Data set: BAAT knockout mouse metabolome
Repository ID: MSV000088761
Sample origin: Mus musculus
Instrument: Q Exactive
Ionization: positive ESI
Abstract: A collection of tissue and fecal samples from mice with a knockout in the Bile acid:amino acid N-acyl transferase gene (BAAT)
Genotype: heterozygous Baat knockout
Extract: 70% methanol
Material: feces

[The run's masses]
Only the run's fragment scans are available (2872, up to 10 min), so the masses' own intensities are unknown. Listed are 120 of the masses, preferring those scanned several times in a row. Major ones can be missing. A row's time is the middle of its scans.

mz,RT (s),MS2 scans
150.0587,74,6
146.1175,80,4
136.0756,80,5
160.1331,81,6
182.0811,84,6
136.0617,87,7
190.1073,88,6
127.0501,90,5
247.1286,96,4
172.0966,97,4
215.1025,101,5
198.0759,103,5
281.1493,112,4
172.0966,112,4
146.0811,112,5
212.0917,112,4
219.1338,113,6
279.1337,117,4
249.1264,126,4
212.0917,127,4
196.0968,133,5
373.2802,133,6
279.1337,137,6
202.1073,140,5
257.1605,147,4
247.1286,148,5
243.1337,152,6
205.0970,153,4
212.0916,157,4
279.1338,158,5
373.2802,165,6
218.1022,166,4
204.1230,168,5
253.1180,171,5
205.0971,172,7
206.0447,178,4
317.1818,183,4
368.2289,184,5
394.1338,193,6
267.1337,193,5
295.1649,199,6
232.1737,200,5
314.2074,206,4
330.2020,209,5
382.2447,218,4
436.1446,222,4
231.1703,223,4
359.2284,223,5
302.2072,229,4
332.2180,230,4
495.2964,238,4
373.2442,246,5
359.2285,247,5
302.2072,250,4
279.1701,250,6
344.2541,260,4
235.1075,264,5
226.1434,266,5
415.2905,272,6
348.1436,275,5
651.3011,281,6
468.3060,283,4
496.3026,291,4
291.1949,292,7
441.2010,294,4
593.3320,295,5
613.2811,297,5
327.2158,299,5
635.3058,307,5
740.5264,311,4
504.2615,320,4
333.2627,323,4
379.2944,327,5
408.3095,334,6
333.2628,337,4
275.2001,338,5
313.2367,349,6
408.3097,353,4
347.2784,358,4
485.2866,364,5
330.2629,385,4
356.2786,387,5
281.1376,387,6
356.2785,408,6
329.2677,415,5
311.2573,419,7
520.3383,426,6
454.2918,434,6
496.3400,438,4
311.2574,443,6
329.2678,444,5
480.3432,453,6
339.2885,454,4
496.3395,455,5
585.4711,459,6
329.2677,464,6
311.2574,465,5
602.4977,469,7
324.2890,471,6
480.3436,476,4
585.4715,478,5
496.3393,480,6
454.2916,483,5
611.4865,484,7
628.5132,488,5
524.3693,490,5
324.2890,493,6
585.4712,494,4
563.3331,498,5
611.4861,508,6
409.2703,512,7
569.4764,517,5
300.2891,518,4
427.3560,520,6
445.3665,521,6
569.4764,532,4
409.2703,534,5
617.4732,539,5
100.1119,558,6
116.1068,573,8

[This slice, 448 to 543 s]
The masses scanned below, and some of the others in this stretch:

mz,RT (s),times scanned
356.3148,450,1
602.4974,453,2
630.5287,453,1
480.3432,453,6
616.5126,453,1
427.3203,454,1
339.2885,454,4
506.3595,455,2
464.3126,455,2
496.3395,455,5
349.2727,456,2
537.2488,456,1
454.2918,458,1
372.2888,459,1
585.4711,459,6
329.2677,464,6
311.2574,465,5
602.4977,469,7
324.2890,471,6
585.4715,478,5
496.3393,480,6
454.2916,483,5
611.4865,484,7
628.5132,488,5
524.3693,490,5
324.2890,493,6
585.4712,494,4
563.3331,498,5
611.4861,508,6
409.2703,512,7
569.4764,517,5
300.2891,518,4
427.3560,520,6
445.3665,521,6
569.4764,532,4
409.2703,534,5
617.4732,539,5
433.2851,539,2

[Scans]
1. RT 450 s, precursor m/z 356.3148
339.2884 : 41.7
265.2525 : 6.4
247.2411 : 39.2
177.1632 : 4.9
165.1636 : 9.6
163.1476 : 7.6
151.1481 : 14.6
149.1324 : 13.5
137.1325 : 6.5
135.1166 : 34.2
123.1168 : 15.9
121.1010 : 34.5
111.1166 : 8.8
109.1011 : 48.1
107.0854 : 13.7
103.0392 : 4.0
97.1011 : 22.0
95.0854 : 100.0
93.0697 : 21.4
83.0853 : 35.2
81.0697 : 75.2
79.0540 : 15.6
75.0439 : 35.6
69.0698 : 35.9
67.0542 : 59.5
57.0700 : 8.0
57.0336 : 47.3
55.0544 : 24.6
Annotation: Ion C21H42NO3+, likely [M+NH4]+ of C21H38O3; structure open.
Assigned peaks:
- 55.0544: C4H7+
- 57.0336: C3H5O+
- 57.0700: C4H9+
- 67.0542: C5H7+
- 69.0698: C5H9+
- 75.0439: C3H7O2+
- 79.0540: C6H7+
- 81.0697: C6H9+
- 83.0853: C6H11+
- 93.0697: C7H9+
- 95.0854: C7H11+
- 97.1011: C7H13+
- 107.0854: C8H11+
- 109.1011: C8H13+
- 111.1166: C8H15+
- 121.1010: C9H13+
- 123.1168: C9H15+
- 135.1166: C10H15+
- 137.1325: C10H17+
- 149.1324: C11H17+
- 151.1481: C11H19+
- 163.1476: C12H19+
- 165.1636: C12H21+
- 177.1632: C13H21+
- 247.2411: C18H31+
- 265.2525: C18H33O+
- 339.2884: C21H39O3+

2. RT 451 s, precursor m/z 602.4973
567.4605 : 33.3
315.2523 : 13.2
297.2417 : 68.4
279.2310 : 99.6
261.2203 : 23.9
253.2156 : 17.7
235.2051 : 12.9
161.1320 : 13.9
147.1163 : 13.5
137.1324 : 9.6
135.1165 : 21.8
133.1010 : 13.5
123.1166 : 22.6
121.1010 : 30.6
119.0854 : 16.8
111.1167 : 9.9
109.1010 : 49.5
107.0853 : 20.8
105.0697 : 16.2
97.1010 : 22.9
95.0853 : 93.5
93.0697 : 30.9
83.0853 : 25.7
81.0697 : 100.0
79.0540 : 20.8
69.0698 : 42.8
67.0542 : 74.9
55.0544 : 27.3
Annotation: The ion is C34H68NO7+.
Assigned peaks:
- 55.0544: C4H7+
- 67.0542: C5H7+
- 69.0698: C5H9+
- 79.0540: C6H7+
- 81.0697: C6H9+
- 83.0853: C6H11+
- 93.0697: C7H9+
- 95.0853: C7H11+
- 97.1010: C7H13+
- 105.0697: C8H9+
- 107.0853: C8H11+
- 109.1010: C8H13+
- 111.1167: C8H15+
- 119.0854: C9H11+
- 121.1010: C9H13+
- 123.1166: C9H15+
- 133.1010: C10H13+
- 135.1165: C10H15+
- 137.1324: C10H17+
- 147.1163: C11H15+
- 161.1320: C12H17+
- 235.2051: C16H27O+
- 253.2156: C16H29O2+
- 261.2203: C18H29O+
- 279.2310: C18H31O2+
- 297.2417: C18H33O3+
- 315.2523: C18H35O4+
- 567.4605: C34H63O6+

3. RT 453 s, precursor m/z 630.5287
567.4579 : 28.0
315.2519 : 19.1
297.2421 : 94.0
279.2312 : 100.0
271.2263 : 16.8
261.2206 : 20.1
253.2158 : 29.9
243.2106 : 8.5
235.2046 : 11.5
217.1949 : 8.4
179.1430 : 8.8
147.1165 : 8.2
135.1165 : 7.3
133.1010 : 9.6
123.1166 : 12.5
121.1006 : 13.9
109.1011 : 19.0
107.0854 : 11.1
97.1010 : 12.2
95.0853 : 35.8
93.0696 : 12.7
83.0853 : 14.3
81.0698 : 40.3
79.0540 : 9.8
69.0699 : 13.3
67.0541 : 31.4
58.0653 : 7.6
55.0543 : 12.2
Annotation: Ion C36H72NO7+, likely [M+NH4]+ of C36H68O7; structure open.
Assigned peaks:
- 55.0543: C4H7+
- 67.0541: C5H7+
- 69.0699: C5H9+
- 79.0540: C6H7+
- 81.0698: C6H9+
- 83.0853: C6H11+
- 93.0696: C7H9+
- 95.0853: C7H11+
- 97.1010: C7H13+
- 107.0854: C8H11+
- 109.1011: C8H13+
- 121.1006: C9H13+
- 123.1166: C9H15+
- 133.1010: C10H13+
- 135.1165: C10H15+
- 147.1165: C11H15+
- 179.1430: C12H19O+
- 217.1949: C16H25+
- 235.2046: C16H27O+
- 243.2106: C18H27+
- 253.2158: C16H29O2+
- 261.2206: C18H29O+
- 271.2263: C16H31O3+
- 279.2312: C18H31O2+
- 297.2421: C18H33O3+
- 315.2519: C18H35O4+

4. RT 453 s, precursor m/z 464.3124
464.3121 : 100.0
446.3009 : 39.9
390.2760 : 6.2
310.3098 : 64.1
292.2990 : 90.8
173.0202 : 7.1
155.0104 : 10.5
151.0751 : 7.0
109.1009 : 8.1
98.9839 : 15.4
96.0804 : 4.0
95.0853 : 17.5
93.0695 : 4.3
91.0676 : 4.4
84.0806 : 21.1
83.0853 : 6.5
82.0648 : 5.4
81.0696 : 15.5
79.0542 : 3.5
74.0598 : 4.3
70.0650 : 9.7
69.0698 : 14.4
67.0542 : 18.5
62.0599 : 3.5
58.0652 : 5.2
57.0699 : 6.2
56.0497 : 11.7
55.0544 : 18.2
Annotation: Level 3: C23H46NO6P | [M+H]+ | LPE O-18:2 or isomer. Belongs to ether lysophosphatidylethanolamine.
Assigned peaks:
- 70.0650: C4H8N+
- 79.0542: C6H7+
- 81.0696: C6H9+
- 82.0648: C5H8N+
- 83.0853: C6H11+
- 84.0806: C5H10N+
- 93.0695: C7H9+
- 95.0853: C7H11+
- 96.0804: C6H10N+
- 98.9839: H4O4P+
- 109.1009: C8H13+
- 155.0104: C3H8O5P+
- 173.0202: C3H10O6P+
- 292.2990: C20H38N+
- 310.3098: C20H40NO+
- 390.2760: C20H41NO4P+
- 446.3009: C23H45NO5P+
- 464.3121: C23H47NO6P+ (precursor)

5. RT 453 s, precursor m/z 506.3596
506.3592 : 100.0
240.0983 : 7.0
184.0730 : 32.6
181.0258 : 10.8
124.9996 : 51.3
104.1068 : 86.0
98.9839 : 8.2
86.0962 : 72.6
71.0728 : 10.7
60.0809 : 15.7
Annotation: Ion C26H53NO6P+, likely [M+H]+ of C26H52NO6P; structure open. Likely class: Glycerophospholipids.
Assigned peaks:
- 60.0809: C3H10N+
- 86.0962: C5H12N+
- 98.9839: H4O4P+
- 104.1068: C5H14NO+
- 124.9996: C2H6O4P+
- 181.0258: C5H10O5P+
- 184.0730: C5H15NO4P+
- 240.0983: C8H19NO5P+
- 506.3592: C26H53NO6P+ (precursor)

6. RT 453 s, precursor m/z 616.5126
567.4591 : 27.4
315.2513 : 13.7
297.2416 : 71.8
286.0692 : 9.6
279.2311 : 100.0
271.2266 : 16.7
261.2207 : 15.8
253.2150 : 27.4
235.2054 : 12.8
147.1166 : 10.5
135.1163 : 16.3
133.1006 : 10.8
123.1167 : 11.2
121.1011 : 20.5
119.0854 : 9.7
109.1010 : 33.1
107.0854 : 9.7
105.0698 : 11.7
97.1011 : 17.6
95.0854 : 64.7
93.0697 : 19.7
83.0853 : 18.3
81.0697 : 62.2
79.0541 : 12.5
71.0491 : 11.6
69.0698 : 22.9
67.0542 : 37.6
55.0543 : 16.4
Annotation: Ion C35H70NO7+, likely [M+NH4]+ of C35H66O7; structure open. Likely class: Fatty Acyls.
Assigned peaks:
- 55.0543: C4H7+
- 67.0542: C5H7+
- 69.0698: C5H9+
- 71.0491: C4H7O+
- 79.0541: C6H7+
- 81.0697: C6H9+
- 83.0853: C6H11+
- 93.0697: C7H9+
- 95.0854: C7H11+
- 97.1011: C7H13+
- 105.0698: C8H9+
- 107.0854: C8H11+
- 109.1010: C8H13+
- 119.0854: C9H11+
- 121.1011: C9H13+
- 123.1167: C9H15+
- 133.1006: C10H13+
- 135.1163: C10H15+
- 147.1166: C11H15+
- 235.2054: C16H27O+
- 253.2150: C16H29O2+
- 261.2207: C18H29O+
- 271.2266: C16H31O3+
- 279.2311: C18H31O2+
- 297.2416: C18H33O3+
- 315.2513: C18H35O4+
- 567.4591: C34H63O6+

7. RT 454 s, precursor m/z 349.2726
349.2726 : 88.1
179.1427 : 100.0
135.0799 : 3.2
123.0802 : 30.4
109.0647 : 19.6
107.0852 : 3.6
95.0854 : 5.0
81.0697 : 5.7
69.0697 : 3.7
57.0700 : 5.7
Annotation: The ion is C22H37O3+. Likely class: Fatty Acyls.
Assigned peaks:
- 57.0700: C4H9+
- 81.0697: C6H9+
- 95.0854: C7H11+
- 109.0647: C7H9O+
- 123.0802: C8H11O+
- 179.1427: C12H19O+
- 349.2726: C22H37O3+ (precursor)

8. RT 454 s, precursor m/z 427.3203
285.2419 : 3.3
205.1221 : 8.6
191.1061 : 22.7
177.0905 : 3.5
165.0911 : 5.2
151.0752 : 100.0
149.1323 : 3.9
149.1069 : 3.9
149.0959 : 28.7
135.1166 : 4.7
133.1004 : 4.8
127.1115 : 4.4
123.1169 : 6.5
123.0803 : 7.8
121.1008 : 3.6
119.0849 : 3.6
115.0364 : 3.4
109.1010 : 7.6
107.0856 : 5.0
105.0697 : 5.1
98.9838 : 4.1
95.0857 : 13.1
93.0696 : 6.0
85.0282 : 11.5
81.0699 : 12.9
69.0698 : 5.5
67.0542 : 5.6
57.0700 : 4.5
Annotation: The ion is C28H43O3+. Likely class: Prenol lipids.
Assigned peaks:
- 57.0700: C4H9+
- 67.0542: C5H7+
- 69.0698: C5H9+
- 81.0699: C6H9+
- 85.0282: C4H5O2+
- 93.0696: C7H9+
- 95.0857: C7H11+
- 105.0697: C8H9+
- 107.0856: C8H11+
- 109.1010: C8H13+
- 123.0803: C8H11O+
- 123.1169: C9H15+
- 127.1115: C8H15O+
- 133.1004: C10H13+
- 135.1166: C10H15+
- 149.0959: C10H13O+
- 151.0752: C9H11O2+
- 165.0911: C10H13O2+
- 191.1061: C12H15O2+
- 205.1221: C13H17O2+

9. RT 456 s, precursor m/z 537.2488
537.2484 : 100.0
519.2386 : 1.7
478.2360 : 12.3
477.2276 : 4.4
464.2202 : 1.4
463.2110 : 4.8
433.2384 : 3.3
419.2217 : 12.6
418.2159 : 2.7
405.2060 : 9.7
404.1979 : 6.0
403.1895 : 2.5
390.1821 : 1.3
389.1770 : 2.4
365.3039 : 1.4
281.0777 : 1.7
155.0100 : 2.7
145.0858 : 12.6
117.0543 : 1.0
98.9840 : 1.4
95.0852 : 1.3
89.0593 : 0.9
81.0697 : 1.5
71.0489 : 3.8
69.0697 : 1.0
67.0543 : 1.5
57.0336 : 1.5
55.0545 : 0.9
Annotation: Ion C32H33N4O4+, likely [M+H]+ of C32H32N4O4; structure open. Likely class: Tetrapyrroles and derivatives.
Assigned peaks:
- 55.0545: C4H7+
- 57.0336: C3H5O+
- 67.0543: C5H7+
- 69.0697: C5H9+
- 71.0489: C4H7O+
- 81.0697: C6H9+
- 95.0852: C7H11+
- 117.0543: C5H9O3+
- 145.0858: C7H13O3+
- 418.2159: C30H28NO+
- 463.2110: C29H27N4O2+
- 464.2202: C31H30NO3+
- 477.2276: C30H29N4O2+
- 519.2386: C32H31N4O3+
- 537.2484: C32H33N4O4+ (precursor)
Structure candidates for C32H32N4O4 [M+H]+, most likely first:
- CCC1=C(C)C2=CC3=NC(=CC4=NC(=CC5=NC(=CC1=N2)C(C)=C5)C(C)=C4CCC(=O)O)C(CCC(=O)O)=C3C: 0.13
- C=Cc1c(C)c2cc3nc(cc4[nH]c(cc5nc(cc1[nH]2)C(C)=C5CC)c(C)c4C(=O)O)C(CCC(=O)O)=C3C: 0.09
- CCC1=C(C)C2=CC3=NC(=CC4=NC(=CC5=NC(=CC1=N2)C(C)=C5C(=O)O)C(C)=C4CC)C(CCC(=O)O)=C3C: 0.04
- CC1=C(C)C2=NC1=CC1=NC(=CC3=NC(=CC4=NC(=C2)C(C)=C4C)C(C)=C3CCC(=O)O)C(CCC(=O)O)=C1C (in silico): 0.03
- none of these: 0.71

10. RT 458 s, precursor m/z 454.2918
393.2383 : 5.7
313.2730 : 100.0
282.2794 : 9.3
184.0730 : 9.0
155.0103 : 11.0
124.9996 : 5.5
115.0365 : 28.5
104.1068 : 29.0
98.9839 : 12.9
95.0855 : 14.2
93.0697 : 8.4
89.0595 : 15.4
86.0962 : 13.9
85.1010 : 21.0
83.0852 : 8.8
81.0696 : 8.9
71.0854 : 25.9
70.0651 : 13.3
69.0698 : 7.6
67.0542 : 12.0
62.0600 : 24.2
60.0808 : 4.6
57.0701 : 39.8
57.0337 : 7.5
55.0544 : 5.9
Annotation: The ion is C21H45NO7P+. Likely class: Glycerophospholipids.
Assigned peaks:
- 55.0544: C4H7+
- 57.0337: C3H5O+
- 57.0701: C4H9+
- 60.0808: C3H10N+
- 62.0600: C2H8NO+
- 67.0542: C5H7+
- 69.0698: C5H9+
- 70.0651: C4H8N+
- 71.0854: C5H11+
- 81.0696: C6H9+
- 83.0852: C6H11+
- 85.1010: C6H13+
- 86.0962: C5H12N+
- 89.0595: C4H9O2+
- 93.0697: C7H9+
- 95.0855: C7H11+
- 98.9839: H4O4P+
- 104.1068: C5H14NO+
- 124.9996: C2H6O4P+
- 155.0103: C3H8O5P+
- 184.0730: C5H15NO4P+
- 282.2794: C18H36NO+
- 313.2730: C19H37O3+
- 393.2383: C19H38O6P+

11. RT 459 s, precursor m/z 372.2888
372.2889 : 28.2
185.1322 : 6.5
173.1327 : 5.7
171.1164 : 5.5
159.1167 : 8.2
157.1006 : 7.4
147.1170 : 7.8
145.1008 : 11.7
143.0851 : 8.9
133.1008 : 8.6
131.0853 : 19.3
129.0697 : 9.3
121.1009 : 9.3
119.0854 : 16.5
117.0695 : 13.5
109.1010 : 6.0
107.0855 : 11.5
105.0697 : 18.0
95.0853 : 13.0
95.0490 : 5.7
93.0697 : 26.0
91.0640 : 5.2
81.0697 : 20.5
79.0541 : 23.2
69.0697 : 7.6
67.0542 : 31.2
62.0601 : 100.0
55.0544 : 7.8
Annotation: Level 3: NAE 22:6 | C24H37NO2 | [M+H]+.
Assigned peaks:
- 55.0544: C4H7+
- 62.0601: C2H8NO+
- 67.0542: C5H7+
- 69.0697: C5H9+
- 79.0541: C6H7+
- 81.0697: C6H9+
- 93.0697: C7H9+
- 95.0490: C6H7O+
- 95.0853: C7H11+
- 105.0697: C8H9+
- 107.0855: C8H11+
- 109.1010: C8H13+
- 117.0695: C9H9+
- 119.0854: C9H11+
- 121.1009: C9H13+
- 129.0697: C10H9+
- 131.0853: C10H11+
- 133.1008: C10H13+
- 143.0851: C11H11+
- 145.1008: C11H13+
- 147.1170: C11H15+
- 157.1006: C12H13+
- 159.1167: C12H15+
- 171.1164: C13H15+
- 173.1327: C13H17+
- 185.1322: C14H17+
- 372.2889: C24H38NO2+ (precursor)

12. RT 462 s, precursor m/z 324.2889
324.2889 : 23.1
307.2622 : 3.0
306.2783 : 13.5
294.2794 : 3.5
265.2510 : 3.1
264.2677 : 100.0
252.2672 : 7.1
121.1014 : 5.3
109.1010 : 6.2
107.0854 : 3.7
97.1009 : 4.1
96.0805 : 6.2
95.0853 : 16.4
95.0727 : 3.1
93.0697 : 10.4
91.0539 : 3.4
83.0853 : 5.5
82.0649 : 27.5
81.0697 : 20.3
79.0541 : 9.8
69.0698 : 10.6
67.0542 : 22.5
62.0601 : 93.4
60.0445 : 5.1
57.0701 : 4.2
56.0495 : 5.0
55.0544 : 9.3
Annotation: NAE 18:2, C20H37NO2, [M+H]+; N-acylethanolamine by its class-specific fragments. Double-bond position and branching are not determined.
Assigned peaks:
- 55.0544: C4H7+
- 56.0495: C3H6N+
- 57.0701: C4H9+
- 60.0445: C2H6NO+
- 62.0601: C2H8NO+
- 67.0542: C5H7+
- 69.0698: C5H9+
- 79.0541: C6H7+
- 81.0697: C6H9+
- 82.0649: C5H8N+
- 83.0853: C6H11+
- 93.0697: C7H9+
- 95.0853: C7H11+
- 96.0805: C6H10N+
- 97.1009: C7H13+
- 109.1010: C8H13+
- 121.1014: C9H13+
- 252.2672: C17H34N+
- 264.2677: C18H34N+
- 306.2783: C20H36NO+
- 324.2889: C20H38NO2+ (precursor)

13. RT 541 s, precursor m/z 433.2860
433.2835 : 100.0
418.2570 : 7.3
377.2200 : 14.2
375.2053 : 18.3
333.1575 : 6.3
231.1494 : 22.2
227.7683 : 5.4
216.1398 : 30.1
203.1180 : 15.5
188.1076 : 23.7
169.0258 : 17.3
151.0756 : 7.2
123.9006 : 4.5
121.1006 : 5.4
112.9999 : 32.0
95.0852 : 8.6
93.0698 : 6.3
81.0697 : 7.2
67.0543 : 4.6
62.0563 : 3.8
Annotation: Ion formula probably C28H37N2O2+.

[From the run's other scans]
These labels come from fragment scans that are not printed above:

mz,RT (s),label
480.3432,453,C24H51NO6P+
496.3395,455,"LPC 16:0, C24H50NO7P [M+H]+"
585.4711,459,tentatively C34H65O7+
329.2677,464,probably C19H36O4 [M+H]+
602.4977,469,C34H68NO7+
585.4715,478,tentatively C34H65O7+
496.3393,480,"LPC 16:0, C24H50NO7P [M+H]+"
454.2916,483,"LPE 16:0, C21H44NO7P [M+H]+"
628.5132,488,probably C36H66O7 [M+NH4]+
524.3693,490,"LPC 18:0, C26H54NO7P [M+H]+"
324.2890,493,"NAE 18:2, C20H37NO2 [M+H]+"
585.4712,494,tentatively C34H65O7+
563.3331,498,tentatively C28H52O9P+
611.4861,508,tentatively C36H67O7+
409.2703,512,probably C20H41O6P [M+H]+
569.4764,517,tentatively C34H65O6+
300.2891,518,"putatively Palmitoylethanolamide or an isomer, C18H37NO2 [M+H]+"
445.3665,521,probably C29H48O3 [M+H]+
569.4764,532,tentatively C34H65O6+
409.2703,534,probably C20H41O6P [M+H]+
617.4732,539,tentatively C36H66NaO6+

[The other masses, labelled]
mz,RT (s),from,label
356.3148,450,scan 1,probably C21H38O3 [M+NH4]+
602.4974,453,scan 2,C34H68NO7+
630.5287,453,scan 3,probably C36H68O7 [M+NH4]+
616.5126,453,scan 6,probably C35H66O7 [M+NH4]+
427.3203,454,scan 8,C28H43O3+
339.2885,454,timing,probably [M+H]+ of the molecule that gives 356.3148 (C21H38O3)
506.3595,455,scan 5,probably C26H52NO6P [M+H]+
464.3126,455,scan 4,"tentatively LPE O-18:2 or an isomer, C23H46NO6P [M+H]+"
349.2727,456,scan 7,C22H37O3+
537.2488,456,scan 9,probably C32H32N4O4 [M+H]+
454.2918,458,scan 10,C21H45NO7P+
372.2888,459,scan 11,"NAE 22:6, C24H37NO2 [M+H]+"
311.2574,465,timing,probably [M+H-H2O]+ of the molecule that gives 329.2677 (C19H36O4)
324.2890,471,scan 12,"NAE 18:2, C20H37NO2 [M+H]+"
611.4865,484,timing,probably [M+H]+ of the molecule that gives 628.5132 (C36H66O7)
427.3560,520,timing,probably [M+H-H2O]+ of the molecule that gives 445.3665 (C29H48O3)
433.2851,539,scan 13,tentatively C28H37N2O2+

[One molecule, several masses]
- At 450 s, 2 masses probably come from one molecule, C21H38O3: 356.3148 [M+NH4]+ and 339.2885 [M+H]+.
- At 464 s, 2 masses probably come from one molecule, C19H36O4: 329.2677 [M+H]+ and 311.2574 [M+H-H2O]+.
- At 488 s, 2 masses probably come from one molecule, C36H66O7: 628.5132 [M+NH4]+ and 611.4865 [M+H]+.
- At 521 s, 2 masses probably come from one molecule, C29H48O3: 445.3665 [M+H]+ and 427.3560 [M+H-H2O]+.